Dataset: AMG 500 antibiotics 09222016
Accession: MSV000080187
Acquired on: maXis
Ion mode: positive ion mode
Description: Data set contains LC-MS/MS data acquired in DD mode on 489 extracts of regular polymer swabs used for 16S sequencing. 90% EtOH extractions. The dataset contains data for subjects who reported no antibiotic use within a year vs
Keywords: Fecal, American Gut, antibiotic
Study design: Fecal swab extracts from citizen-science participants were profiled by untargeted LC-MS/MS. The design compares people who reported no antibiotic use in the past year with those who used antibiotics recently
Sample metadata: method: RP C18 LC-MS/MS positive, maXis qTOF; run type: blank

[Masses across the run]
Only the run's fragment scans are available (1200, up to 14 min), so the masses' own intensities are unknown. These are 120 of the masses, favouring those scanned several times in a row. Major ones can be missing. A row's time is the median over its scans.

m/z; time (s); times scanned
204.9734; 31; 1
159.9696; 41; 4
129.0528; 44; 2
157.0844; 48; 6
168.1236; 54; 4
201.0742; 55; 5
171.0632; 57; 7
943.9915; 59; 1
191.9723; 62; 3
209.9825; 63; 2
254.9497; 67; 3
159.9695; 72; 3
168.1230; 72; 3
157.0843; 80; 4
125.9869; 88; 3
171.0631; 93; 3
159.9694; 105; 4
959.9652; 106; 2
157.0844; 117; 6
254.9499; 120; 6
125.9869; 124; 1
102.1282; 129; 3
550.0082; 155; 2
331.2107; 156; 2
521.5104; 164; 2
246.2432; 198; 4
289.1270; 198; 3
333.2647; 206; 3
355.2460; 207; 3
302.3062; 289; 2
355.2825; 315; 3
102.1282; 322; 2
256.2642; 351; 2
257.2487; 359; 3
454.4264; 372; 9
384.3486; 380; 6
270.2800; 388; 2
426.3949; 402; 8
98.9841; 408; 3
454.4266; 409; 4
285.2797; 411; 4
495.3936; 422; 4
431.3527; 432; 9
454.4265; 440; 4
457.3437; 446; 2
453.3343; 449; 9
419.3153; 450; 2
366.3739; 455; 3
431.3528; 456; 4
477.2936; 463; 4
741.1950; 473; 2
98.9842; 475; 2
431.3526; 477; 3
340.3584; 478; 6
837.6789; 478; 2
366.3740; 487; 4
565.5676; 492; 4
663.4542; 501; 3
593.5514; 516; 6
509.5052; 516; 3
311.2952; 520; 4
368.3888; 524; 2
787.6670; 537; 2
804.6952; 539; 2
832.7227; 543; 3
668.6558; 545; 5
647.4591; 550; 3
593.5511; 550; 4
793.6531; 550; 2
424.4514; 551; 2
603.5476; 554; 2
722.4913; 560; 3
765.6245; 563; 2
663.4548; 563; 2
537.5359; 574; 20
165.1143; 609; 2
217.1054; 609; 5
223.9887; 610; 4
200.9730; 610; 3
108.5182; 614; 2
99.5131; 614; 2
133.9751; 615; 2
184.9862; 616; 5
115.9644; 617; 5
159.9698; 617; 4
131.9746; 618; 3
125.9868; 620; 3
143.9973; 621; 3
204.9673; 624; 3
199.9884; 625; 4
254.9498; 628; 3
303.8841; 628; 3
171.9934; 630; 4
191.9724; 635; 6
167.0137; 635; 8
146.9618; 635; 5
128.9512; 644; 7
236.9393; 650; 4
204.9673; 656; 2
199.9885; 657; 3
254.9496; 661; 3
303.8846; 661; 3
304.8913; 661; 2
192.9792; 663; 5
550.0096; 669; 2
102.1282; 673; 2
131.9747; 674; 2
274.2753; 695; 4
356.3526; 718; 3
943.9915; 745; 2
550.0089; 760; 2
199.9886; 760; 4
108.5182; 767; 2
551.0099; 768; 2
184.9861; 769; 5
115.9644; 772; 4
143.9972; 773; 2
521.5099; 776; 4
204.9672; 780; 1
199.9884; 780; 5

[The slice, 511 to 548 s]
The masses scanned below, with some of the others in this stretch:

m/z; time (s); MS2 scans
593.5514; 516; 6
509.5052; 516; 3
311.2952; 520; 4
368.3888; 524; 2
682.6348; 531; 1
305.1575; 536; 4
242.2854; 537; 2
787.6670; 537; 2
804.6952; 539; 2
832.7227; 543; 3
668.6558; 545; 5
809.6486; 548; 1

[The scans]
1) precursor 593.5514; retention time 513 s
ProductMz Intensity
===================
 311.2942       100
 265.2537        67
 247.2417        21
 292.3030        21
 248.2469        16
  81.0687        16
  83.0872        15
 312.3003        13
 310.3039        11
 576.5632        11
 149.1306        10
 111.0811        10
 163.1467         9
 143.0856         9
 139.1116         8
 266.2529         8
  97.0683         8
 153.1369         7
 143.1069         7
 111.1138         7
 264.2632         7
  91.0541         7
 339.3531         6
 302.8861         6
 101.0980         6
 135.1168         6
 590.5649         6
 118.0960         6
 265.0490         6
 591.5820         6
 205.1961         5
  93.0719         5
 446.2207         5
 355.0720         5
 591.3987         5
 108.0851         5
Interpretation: Fragments: 311.2942 C20H39O2+, 265.2537 C18H33O+, 247.2417 C18H31+, 81.0687 C6H9+. Best ion formula, uncertain: C38H73O4+. Class: Fatty Acyls.

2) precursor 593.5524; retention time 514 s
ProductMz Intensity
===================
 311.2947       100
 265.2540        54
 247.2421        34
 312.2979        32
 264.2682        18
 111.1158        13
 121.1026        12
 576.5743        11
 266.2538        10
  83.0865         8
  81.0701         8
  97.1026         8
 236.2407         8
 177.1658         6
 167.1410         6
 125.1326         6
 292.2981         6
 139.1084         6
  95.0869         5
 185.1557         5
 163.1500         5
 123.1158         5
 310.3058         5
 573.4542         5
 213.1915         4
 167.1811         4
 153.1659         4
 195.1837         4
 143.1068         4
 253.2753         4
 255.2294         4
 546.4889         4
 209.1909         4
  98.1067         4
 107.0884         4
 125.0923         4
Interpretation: Best ion formula, uncertain: C38H73O4+. A better scan would help confirm this.

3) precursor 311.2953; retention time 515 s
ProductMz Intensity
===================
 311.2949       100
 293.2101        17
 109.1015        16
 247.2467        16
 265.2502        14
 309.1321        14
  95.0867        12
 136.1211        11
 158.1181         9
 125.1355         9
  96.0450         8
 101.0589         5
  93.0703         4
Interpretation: The ion is C20H39O2+. A better scan would help confirm this.

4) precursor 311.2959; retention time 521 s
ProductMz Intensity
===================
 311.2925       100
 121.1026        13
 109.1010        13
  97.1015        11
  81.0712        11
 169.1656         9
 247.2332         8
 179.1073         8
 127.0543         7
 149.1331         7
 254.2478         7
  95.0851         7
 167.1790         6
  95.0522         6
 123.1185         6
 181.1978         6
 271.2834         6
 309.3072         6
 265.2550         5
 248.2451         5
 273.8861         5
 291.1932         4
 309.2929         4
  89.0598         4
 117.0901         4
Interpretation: Precursor loses C2H6O to 265.2550. Fragment formulas: 167.1790 C12H23+, 149.1331 C11H17+, 117.0901 C6H13O2+, 109.1010 C8H13+, 97.1015 C7H13+, 95.0851 C7H11+. Best ion formula, uncertain: C20H39O2+.

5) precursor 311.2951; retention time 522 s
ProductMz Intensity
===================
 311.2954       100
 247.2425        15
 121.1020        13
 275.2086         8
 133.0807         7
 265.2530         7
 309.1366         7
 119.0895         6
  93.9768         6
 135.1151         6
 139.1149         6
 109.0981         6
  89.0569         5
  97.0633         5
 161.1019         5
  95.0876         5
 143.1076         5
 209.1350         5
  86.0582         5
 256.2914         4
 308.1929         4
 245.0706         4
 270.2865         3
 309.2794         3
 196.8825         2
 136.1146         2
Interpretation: Precursor loses C2H6O to 265.2530. Peaks explained: 265.2530 C18H33O+, 247.2425 C18H31+, 121.1020 C9H13+. A weak lead: FA 18:1 ethyl ester, C20H38O2, [M+H]+.

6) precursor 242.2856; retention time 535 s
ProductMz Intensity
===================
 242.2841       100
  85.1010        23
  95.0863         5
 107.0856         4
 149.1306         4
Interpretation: Best ion formula, uncertain: C16H36N+. Class: Organonitrogen compounds.

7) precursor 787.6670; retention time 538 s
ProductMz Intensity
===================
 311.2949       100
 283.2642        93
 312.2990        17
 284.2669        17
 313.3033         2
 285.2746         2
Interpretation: Fragments: 311.2949 C20H39O2+, 283.2642 C18H35O2+. [M+H]+ of C46H90O9; a weak lead is CCCCCCCCCCCCCCCCCC(=O)OCCOCCOCCOCCOCCOCCOC(=O)CCCCCCCCCCCCCCC or something close to it.

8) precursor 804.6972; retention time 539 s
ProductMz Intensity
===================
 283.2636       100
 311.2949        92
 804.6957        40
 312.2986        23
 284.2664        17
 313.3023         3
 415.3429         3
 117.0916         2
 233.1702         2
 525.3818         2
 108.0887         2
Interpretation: Comes out with scan 7, and together they fit one molecule, C46H90O9, as [M+H]+ there and [M+NH4]+ here. Assigned ions: 311.2949 C20H39O2+, 283.2636 C18H35O2+. Likely CCCCCCCCCCCCCCCCCC(=O)OCCOCCOCCOCCOCCOCCOC(=O)CCCCCCCCCCCCCCC or a close isomer (C46H90O9, [M+NH4]+).

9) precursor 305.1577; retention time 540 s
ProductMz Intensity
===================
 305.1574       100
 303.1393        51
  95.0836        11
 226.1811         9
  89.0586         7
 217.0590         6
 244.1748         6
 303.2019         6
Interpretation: Ranked ion formulas (unconfirmed): C12H26NaO7+, score 0.15. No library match.

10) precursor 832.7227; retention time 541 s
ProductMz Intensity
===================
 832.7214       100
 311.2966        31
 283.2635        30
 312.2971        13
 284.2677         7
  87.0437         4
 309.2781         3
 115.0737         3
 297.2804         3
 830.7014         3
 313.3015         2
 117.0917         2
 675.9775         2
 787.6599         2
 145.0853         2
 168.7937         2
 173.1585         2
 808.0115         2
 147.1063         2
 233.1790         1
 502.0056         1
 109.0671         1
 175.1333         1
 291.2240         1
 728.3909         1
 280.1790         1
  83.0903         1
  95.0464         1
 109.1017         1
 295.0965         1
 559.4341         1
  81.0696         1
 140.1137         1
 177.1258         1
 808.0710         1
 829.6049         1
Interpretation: No formula scored well. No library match.

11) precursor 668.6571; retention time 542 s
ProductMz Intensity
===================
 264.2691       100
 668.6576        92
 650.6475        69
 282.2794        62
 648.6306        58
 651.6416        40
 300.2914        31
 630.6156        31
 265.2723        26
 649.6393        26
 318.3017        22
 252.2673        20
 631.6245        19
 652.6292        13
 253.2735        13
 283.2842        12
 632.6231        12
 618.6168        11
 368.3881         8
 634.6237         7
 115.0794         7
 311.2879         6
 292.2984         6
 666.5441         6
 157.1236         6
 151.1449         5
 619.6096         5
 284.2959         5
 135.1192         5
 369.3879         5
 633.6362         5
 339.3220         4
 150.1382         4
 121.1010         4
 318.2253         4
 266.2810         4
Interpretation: Precursor loses H2O to 650.6475. Fragment formulas: 650.6475 C42H84NO3+, 282.2794 C18H36NO+, 264.2691 C18H34N+. Likely the lipid Cer 42:0;O3 (C42H85NO4, [M+H]+).

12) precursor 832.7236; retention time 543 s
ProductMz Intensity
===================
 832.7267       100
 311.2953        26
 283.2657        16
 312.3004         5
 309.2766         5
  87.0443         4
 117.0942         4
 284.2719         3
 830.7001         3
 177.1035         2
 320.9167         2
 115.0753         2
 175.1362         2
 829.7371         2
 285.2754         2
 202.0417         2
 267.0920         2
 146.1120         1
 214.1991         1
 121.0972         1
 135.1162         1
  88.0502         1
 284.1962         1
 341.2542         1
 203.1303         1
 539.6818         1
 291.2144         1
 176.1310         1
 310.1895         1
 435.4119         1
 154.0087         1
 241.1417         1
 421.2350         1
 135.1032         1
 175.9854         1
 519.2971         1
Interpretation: No formula scored well. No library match.

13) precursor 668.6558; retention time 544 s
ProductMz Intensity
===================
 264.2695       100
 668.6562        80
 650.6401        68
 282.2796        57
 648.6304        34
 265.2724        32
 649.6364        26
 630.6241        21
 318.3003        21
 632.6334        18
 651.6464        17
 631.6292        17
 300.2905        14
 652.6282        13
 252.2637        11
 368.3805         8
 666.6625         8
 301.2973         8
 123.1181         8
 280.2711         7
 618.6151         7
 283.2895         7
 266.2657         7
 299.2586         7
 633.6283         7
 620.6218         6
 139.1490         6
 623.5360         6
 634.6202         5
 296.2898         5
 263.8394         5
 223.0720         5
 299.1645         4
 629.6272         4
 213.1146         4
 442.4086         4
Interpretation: Precursor loses 2 H2O to 632.6334. Assigned product ions: 650.6401 C42H84NO3+, 632.6334 C42H82NO2+, 318.3003 C18H40NO3+, 300.2905 C18H38NO2+, 282.2796 C18H36NO+, 264.2695 C18H34N+. Likely the lipid Cer 42:0;O3 (C42H85NO4, [M+H]+).

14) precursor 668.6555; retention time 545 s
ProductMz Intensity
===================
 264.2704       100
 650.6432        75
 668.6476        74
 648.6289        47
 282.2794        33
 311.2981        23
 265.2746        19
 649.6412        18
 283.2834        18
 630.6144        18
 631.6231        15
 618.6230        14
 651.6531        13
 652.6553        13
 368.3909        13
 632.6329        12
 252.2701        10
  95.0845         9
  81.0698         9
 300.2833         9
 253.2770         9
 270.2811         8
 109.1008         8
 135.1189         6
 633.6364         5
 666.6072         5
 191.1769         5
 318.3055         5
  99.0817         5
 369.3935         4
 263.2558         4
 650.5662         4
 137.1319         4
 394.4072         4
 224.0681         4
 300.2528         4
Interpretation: Precursor loses H2O to 650.6432, 2 H2O to 632.6329. No formula scored well. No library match.

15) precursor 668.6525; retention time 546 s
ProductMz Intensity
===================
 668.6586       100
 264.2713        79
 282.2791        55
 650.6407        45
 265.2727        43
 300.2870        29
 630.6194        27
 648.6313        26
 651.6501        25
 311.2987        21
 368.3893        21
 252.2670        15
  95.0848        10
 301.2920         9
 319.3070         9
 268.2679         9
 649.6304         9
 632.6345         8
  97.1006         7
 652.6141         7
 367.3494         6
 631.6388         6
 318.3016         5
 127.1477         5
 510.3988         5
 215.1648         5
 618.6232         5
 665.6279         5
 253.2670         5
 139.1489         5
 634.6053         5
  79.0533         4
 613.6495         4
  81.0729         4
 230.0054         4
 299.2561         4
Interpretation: Precursor loses H2O to 650.6407. Assigned ions: 650.6407 C42H84NO3+, 368.3893 C24H50NO+, 282.2791 C18H36NO+. The ion is C42H86NO4+.

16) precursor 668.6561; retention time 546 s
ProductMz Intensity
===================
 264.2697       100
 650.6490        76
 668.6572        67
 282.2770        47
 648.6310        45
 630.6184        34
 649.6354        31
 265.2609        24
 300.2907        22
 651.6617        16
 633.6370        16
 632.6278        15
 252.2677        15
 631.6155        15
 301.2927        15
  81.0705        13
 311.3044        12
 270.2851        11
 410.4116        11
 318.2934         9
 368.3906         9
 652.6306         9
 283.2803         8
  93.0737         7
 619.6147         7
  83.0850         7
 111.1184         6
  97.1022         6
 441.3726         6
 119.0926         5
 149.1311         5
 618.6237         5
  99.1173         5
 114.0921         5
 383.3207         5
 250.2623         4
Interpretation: The ion is C42H86NO4+. A better scan would help confirm this.

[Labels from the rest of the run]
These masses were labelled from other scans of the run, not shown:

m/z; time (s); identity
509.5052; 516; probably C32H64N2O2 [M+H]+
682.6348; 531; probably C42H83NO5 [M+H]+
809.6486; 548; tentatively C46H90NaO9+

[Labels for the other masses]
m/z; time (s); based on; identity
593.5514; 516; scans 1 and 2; tentatively C38H73O4+
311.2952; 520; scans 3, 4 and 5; tentatively FA 18:1 ethyl ester, C20H38O2 [M+H]+
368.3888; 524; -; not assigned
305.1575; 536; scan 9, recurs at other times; not assigned (perhaps background, or a peak's tail)
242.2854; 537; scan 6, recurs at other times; tentatively C16H36N+ (perhaps background, or a peak's tail)
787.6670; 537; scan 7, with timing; probably [M+H]+ of the molecule that gives 804.6952 (C46H90O9), usually a lab contaminant
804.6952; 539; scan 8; likely CCCCCCCCCCCCCCCCCC(=O)OCCOCCOCCOCCOCCOCCOC(=O)CCCCCCCCCCCCCCC or an isomer, C46H90O9 [M+NH4]+, usually a lab contaminant
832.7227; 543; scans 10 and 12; not assigned
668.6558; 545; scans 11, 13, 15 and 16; likely Cer 42:0;O3, C42H85NO4 [M+H]+

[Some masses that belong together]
- At 539 s, 2 masses probably come from one molecule, likely CCCCCCCCCCCCCCCCCC(=O)OCCOCCOCCOCCOCCOCCOC(=O)CCCCCCCCCCCCCCC or an isomer (C46H90O9), usually a lab contaminant: 804.6952 [M+NH4]+ and 787.6670 [M+H]+.